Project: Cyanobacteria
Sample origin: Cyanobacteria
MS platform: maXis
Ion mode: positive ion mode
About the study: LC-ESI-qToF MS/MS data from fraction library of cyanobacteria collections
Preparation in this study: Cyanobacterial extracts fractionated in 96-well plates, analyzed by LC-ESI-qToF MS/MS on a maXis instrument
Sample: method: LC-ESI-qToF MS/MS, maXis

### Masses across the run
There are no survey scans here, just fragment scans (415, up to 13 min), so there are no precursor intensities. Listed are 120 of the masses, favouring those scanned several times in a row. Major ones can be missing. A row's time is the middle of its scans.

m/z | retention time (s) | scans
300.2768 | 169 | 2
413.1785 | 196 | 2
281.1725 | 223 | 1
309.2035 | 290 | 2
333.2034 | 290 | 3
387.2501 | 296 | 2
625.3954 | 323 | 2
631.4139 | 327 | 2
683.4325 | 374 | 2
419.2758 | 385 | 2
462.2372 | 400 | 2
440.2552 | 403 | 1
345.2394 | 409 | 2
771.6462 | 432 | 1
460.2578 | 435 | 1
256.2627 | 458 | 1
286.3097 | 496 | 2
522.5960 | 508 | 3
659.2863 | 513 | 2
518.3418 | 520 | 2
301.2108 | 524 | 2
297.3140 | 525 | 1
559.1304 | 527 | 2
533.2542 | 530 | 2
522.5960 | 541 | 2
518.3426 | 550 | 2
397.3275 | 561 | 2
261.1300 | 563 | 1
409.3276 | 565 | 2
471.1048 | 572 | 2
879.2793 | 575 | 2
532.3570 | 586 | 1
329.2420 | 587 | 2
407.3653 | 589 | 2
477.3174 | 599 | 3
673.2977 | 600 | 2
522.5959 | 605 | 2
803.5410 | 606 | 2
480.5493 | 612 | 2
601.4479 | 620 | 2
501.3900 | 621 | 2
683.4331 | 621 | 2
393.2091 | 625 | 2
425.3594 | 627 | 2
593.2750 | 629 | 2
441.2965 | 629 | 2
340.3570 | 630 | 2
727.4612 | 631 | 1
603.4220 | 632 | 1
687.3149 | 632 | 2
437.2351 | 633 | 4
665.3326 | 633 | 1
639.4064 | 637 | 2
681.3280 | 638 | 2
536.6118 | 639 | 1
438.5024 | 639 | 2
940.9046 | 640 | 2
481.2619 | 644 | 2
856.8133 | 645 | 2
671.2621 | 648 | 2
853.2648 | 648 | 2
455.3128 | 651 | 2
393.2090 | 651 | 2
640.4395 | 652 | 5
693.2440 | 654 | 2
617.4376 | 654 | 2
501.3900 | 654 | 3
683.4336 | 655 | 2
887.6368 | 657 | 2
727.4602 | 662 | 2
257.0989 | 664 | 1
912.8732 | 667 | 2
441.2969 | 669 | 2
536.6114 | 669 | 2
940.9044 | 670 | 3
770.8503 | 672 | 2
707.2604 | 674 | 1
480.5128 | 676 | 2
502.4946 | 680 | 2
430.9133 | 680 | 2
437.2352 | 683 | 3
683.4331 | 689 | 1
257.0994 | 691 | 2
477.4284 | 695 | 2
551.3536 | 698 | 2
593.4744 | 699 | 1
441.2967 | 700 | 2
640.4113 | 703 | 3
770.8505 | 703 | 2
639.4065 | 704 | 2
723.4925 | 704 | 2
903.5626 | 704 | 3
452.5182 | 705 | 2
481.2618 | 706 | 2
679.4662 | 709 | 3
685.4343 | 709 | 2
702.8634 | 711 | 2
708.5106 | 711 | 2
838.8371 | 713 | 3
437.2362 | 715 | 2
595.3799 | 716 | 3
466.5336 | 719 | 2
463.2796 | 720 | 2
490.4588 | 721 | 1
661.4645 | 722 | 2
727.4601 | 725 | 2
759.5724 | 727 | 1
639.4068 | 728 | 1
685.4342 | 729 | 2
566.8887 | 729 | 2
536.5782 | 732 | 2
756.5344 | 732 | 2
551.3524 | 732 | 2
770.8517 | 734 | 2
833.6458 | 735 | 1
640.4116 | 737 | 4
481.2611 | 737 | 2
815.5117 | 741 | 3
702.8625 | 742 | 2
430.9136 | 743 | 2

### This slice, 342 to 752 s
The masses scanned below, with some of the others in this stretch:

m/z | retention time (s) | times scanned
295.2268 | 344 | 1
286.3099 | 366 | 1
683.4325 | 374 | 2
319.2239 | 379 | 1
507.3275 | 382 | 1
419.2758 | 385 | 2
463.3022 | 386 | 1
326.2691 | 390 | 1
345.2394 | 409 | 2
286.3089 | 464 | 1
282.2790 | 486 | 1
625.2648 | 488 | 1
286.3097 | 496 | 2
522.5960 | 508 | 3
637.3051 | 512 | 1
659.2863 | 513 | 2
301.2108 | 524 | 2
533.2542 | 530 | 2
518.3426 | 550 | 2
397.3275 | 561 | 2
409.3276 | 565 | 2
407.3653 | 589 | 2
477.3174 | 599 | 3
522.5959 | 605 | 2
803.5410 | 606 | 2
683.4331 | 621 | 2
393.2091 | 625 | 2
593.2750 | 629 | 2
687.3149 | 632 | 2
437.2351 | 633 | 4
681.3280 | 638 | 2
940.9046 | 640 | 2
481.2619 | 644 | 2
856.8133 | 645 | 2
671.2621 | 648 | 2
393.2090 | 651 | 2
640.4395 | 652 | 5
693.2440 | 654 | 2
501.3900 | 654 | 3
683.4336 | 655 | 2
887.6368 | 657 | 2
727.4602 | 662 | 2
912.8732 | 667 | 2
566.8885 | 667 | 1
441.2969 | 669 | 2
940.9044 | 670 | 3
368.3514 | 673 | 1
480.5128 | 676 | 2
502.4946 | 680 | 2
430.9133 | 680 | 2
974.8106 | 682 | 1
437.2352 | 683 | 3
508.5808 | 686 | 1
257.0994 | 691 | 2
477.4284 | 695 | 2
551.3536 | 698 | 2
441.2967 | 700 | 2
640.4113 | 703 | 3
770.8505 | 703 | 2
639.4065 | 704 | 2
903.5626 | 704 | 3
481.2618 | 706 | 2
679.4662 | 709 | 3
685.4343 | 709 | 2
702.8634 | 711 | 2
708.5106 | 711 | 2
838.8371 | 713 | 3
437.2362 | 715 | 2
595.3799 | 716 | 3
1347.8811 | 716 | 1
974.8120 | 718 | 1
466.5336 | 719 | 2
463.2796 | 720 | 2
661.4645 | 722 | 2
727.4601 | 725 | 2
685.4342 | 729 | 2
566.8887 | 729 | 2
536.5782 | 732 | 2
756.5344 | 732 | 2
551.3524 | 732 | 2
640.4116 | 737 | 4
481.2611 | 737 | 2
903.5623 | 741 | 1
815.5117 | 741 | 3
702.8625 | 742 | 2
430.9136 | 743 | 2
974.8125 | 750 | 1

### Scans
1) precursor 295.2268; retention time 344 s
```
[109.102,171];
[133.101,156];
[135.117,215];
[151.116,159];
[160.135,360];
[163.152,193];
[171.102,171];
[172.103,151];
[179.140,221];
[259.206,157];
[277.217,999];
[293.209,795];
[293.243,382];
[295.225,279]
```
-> Composition C18H31O3+; not identified further.

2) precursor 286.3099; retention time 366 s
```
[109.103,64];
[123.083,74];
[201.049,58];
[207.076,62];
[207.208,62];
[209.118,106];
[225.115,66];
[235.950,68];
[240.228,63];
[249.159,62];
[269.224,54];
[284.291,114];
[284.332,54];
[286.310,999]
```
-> Ion formula probably C18H40NO+. This scan alone may not settle the call.

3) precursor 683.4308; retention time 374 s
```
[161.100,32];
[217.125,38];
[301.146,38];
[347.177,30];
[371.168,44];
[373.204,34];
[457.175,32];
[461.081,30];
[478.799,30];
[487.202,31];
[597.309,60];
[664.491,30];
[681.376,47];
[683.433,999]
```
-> Ion formula probably C35H64NaO11+. This ion alone may not settle the call.

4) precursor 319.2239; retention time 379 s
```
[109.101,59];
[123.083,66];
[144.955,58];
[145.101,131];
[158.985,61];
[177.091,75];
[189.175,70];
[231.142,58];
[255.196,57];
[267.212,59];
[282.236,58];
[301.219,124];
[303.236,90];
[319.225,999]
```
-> Ion formula probably C20H31O3+. This scan alone may not settle the call.

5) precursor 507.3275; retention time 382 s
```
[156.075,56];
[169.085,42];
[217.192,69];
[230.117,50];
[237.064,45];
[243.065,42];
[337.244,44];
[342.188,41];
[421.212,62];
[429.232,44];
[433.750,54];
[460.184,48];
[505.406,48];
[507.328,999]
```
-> Ion formula probably C29H47O7+. This scan alone may not settle the call.

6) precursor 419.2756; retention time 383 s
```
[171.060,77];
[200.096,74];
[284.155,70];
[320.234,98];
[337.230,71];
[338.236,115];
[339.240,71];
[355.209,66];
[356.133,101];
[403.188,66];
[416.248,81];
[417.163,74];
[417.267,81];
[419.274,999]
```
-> Ion formula probably C23H40NaO5+. This ion alone may not settle the call.

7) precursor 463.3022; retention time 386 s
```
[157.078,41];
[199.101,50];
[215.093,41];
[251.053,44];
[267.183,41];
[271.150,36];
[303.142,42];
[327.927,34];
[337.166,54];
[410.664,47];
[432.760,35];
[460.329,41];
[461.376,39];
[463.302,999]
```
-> Ion formula probably C25H44NaO6+. This ion alone may not settle the call.

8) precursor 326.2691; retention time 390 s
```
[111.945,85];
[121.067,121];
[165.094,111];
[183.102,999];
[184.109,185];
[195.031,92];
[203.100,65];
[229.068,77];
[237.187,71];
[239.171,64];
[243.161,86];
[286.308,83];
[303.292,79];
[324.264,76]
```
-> Ion formula probably C19H36NO3+. Estimated probability 0.54.
Chance of each structure for C19H32O3 [M+NH4]+: 2-[2-(4-nonylphenoxy)ethoxy]ethanol, CCCCCCCCCc1ccc(OCCOCCO)cc1 (35%) | not listed (65%)
Fragment ions: 183.102 C10H15O3+ | 237.187 C15H25O2+

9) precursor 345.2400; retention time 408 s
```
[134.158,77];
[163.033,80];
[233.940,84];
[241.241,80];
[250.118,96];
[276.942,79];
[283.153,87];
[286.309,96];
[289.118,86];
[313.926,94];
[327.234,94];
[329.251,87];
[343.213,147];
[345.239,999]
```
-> Ion formula probably C22H33O3+. This scan alone may not settle the call.

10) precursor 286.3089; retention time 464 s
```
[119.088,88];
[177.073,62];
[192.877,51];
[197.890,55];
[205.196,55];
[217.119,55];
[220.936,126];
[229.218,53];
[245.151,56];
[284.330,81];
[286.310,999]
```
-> Composition C18H40NO+; not identified further. This scan alone may not settle the call.

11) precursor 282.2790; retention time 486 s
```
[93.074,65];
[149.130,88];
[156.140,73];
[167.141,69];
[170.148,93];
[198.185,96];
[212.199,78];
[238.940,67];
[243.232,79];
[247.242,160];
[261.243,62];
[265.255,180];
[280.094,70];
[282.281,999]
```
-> Ion C18H36NO+, likely [M+H]+ of C18H35NO; structure open.

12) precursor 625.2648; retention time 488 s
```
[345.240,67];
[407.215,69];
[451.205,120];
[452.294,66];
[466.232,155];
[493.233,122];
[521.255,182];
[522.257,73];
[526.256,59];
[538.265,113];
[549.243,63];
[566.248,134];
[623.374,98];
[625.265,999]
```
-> Ion C35H37N4O7+, likely [M+H]+ of C35H36N4O7; structure open. This scan alone may not settle the call. Estimated probability 0.79.
Fragment ions: 526.256 C33H36NO5+ | 538.265 C33H36N3O4+ | 625.265 precursor

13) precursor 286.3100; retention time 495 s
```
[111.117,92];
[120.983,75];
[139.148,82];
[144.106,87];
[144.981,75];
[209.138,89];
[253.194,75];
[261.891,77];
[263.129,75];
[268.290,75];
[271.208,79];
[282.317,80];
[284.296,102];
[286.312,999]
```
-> Ion formula probably C18H40NO+. This scan alone may not settle the call.

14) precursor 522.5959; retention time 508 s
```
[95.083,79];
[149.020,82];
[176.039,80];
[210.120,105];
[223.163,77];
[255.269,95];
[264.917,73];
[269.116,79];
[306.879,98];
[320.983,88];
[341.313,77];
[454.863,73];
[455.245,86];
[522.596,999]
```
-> Ion formula probably C36H76N+. This scan alone may not settle the call.

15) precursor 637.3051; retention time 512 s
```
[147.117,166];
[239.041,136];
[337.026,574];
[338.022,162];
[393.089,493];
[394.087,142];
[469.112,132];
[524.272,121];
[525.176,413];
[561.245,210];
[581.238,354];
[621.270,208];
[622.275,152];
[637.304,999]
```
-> Ion formula probably C33H51O8P2+. This scan alone may not settle the call. Estimated probability 0.73.
Chance of each structure for C33H50O8P2 [M+H]+: CC(C)(C)c1ccc(OP2(=O)OCC3(CO2)COP(=O)(Oc2ccc(C(C)(C)C)cc2C(C)(C)C)OC3)c(C(C)(C)C)c1 (30%) | not listed (70%)
Fragment ions: 147.117 C11H15+ | 393.089 C15H23O8P2+ | 469.112 C21H27O8P2+ | 525.176 C25H35O8P2+ | 581.238 C29H43O8P2+ | 621.270 C32H47O8P2+ | 637.304 precursor

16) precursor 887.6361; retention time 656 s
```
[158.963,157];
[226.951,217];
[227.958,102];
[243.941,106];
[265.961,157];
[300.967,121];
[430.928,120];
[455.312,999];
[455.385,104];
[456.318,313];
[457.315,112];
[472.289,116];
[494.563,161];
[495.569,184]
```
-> Ion formula probably C54H88NaO8+. This scan alone may not settle the call.

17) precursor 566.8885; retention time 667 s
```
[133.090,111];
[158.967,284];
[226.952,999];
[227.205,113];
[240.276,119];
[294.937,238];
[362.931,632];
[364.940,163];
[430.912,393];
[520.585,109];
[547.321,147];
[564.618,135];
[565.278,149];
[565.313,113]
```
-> Reads as salt cluster ion. This scan alone may not settle the call. Estimated probability 0.68.

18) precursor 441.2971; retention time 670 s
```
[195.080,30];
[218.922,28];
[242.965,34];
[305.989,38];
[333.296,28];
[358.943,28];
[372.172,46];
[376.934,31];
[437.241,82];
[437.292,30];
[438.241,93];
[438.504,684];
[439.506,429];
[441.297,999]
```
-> Ion formula probably C26H42NaO4+. Much of the strong signal is not assigned to this ion.

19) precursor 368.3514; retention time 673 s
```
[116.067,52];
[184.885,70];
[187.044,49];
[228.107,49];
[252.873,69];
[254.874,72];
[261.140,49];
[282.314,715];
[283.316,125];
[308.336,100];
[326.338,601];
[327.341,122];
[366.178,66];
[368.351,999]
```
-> Ion formula probably C23H46NO2+. Estimated probability 0.80.
Fragment ions: 282.314 C19H40N+ | 326.338 C21H44NO+ | 368.351 precursor

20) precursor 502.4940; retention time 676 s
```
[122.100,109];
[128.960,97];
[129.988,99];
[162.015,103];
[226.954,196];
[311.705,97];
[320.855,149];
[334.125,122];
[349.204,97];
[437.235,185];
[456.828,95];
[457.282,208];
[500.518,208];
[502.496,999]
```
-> Ion formula probably C32H65NNaO+. This ion alone may not settle the call.

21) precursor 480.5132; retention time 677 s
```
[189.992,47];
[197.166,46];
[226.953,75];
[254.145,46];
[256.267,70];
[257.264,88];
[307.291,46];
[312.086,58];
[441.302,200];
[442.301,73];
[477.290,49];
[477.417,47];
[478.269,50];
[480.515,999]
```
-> Ion formula probably C32H66NO+. This scan alone may not settle the call.

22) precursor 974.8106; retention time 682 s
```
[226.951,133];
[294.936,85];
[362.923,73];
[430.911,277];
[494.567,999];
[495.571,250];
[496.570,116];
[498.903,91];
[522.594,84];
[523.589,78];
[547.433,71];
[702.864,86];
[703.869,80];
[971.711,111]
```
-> Ion formula probably C63H108NO6+. This scan alone may not settle the call. Estimated probability 0.72.
Fragment ions: 494.567 C34H72N+ | 547.433 C34H59O5+

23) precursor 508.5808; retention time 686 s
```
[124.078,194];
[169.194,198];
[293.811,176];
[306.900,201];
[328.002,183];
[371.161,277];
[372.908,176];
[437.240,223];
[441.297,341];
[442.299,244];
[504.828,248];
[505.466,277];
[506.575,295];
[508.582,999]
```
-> Ion formula probably C35H74N+. This scan alone may not settle the call.

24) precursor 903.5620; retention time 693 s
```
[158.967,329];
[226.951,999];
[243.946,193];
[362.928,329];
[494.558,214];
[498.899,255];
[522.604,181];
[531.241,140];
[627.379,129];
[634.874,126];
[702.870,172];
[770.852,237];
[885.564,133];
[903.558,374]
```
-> Ion formula probably C55H75N4O7+. This scan alone may not settle the call. Much of the strong signal is not assigned to this ion.

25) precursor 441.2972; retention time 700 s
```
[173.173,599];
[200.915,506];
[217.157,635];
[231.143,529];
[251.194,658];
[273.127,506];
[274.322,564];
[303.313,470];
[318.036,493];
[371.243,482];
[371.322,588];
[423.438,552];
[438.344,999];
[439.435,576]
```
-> Ion formula probably C26H42NaO4+. This scan alone may not settle the call.

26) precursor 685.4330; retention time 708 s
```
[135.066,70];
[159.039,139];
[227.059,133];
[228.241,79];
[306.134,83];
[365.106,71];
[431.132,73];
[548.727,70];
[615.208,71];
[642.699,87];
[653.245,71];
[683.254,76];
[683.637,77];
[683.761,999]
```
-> Ion formula probably C42H63NaO4P+. This ion alone may not settle the call.

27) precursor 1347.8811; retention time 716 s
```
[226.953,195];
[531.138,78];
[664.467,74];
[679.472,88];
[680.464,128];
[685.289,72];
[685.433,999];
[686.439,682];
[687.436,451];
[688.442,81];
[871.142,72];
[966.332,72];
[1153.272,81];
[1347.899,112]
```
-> Composition C84H126NaO8P2+; not identified further. This ion alone may not settle the call. Much of the strong signal is not assigned to this ion.

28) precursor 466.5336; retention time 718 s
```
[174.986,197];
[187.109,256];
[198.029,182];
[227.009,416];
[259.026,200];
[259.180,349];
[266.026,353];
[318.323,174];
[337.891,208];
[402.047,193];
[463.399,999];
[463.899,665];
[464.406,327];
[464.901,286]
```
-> Ion formula probably C32H68N+. This scan alone may not settle the call.

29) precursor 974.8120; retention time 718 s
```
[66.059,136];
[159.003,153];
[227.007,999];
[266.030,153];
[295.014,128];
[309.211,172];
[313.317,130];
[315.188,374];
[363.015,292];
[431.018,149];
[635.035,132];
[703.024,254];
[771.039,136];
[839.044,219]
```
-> Ion formula probably C63H108NO6+. This scan alone may not settle the call. Much of the strong signal is not assigned to this ion.

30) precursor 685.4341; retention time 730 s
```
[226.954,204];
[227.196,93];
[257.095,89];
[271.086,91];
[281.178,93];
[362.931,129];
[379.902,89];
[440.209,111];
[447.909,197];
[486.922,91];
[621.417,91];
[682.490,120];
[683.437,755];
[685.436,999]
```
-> Ion formula probably C42H63NaO4P+. This ion alone may not settle the call.

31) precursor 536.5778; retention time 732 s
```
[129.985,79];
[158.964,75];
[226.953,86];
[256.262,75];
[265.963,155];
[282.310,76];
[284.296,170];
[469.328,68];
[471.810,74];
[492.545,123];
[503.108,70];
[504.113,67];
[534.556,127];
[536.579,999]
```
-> Ion formula probably C36H74NO+.

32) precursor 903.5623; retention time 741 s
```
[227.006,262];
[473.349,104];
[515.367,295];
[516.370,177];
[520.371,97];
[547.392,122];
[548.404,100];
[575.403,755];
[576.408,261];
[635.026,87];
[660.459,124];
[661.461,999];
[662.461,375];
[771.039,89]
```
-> Ion C55H75N4O7+, likely [M+H]+ of C55H74N4O7; structure open. Estimated probability 0.74. Class: Tetrapyrroles and derivatives. This scan alone may not settle the call.
Chance of each structure for C55H74N4O7 [M+H]+: C=Cc1c(C)c2cc3nc(c4c5nc(cc6[nH]c(cc1[nH]2)c(C)c6CC)C(C)=C5C(=O)OC4(O)C(=O)OC)C(CCC(=O)OCC=C(C)CCCC(C)CCCC(C)CCCC(C)C)C3C (9%) | CCC1=C(C)C2=NC1=CC1=C(C)C3=C(O)C(O)(C(=O)OC)C(=C4NC(=CC5=NC(=C2)C(C(C)=O)=C5C)C(C)C4CCC(=O)OCC=C(C)CCCC(C)CCCC(C)CCCC(C)C)C3=N1 (3%) | not listed (88%)
Fragment ions: 516.370 C31H50NO5+

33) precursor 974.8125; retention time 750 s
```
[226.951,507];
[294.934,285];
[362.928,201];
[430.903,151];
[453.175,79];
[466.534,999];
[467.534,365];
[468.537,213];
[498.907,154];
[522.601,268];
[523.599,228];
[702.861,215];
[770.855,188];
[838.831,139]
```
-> Ion formula probably C63H108NO6+. Much of the strong signal is not assigned to this ion.

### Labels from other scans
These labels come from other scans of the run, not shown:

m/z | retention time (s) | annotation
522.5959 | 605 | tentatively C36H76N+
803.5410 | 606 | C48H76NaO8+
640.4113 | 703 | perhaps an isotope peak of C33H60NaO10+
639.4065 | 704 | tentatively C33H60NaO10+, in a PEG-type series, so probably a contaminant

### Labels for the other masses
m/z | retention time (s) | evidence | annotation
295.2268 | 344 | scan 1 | probably C18H31O3+
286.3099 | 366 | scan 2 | tentatively C18H40NO+
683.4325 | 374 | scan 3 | tentatively C35H64NaO11+
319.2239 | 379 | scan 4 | tentatively C20H31O3+
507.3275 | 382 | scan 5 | tentatively C29H47O7+
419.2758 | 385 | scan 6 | tentatively C23H40NaO5+
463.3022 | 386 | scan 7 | tentatively C25H44NaO6+
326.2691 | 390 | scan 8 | tentatively C19H36NO3+
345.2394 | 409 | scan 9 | tentatively C22H33O3+
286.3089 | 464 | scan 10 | probably C18H40NO+
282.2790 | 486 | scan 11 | probably C18H35NO [M+H]+
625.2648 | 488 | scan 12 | probably C35H36N4O7 [M+H]+
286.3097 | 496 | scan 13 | tentatively C18H40NO+
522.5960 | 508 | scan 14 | tentatively C36H76N+
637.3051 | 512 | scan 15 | tentatively C33H51O8P2+
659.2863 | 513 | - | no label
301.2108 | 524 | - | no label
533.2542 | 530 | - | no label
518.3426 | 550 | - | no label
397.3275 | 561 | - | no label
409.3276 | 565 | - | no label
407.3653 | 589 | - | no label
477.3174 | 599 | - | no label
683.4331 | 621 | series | probably an ethoxylated polymer, in a series 44.026 Da apart in neutral mass
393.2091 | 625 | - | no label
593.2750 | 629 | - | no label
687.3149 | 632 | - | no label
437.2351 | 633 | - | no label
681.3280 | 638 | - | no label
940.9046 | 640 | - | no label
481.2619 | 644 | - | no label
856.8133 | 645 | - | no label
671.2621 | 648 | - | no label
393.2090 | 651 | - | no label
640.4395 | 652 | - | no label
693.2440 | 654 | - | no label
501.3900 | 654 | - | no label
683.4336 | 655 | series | probably an ethoxylated polymer, in a series 44.026 Da apart in neutral mass
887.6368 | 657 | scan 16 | tentatively C54H88NaO8+
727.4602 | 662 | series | probably an ethoxylated polymer, in a series 44.026 Da apart in neutral mass
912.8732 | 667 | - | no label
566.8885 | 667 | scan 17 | probably a salt cluster ion
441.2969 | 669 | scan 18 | tentatively C26H42NaO4+ (the spectrum may be mixed)
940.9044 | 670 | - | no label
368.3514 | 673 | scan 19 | tentatively C23H46NO2+
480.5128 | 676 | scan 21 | tentatively C32H66NO+
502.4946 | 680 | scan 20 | tentatively C32H65NNaO+
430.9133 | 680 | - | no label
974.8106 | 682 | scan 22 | tentatively C63H108NO6+
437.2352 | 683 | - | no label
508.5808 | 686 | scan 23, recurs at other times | tentatively C35H74N+ (perhaps background, or a peak's tail)
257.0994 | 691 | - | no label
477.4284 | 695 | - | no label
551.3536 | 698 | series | probably an ethoxylated polymer, in a series 44.026 Da apart in neutral mass
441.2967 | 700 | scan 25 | tentatively C26H42NaO4+
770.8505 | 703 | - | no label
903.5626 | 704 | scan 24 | tentatively C55H75N4O7+ (the spectrum may be mixed)
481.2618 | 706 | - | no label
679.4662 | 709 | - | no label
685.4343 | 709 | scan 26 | tentatively C42H63NaO4P+
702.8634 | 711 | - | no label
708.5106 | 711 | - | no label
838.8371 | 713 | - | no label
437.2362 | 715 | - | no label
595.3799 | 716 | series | probably an ethoxylated polymer, in a series 44.026 Da apart in neutral mass
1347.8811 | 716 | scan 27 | probably C84H126NaO8P2+ (the spectrum may be mixed)
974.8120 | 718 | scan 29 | tentatively C63H108NO6+ (the spectrum may be mixed)
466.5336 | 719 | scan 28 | tentatively C32H68N+
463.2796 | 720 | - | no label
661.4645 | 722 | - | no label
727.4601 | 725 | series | probably an ethoxylated polymer, in a series 44.026 Da apart in neutral mass
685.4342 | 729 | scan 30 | tentatively C42H63NaO4P+
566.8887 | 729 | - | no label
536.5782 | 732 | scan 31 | tentatively C36H74NO+
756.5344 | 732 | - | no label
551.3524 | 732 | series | probably an ethoxylated polymer, in a series 44.026 Da apart in neutral mass
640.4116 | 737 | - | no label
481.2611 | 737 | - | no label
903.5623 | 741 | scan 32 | probably C55H74N4O7 [M+H]+
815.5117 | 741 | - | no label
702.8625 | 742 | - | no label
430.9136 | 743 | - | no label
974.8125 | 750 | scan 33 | tentatively C63H108NO6+ (the spectrum may be mixed)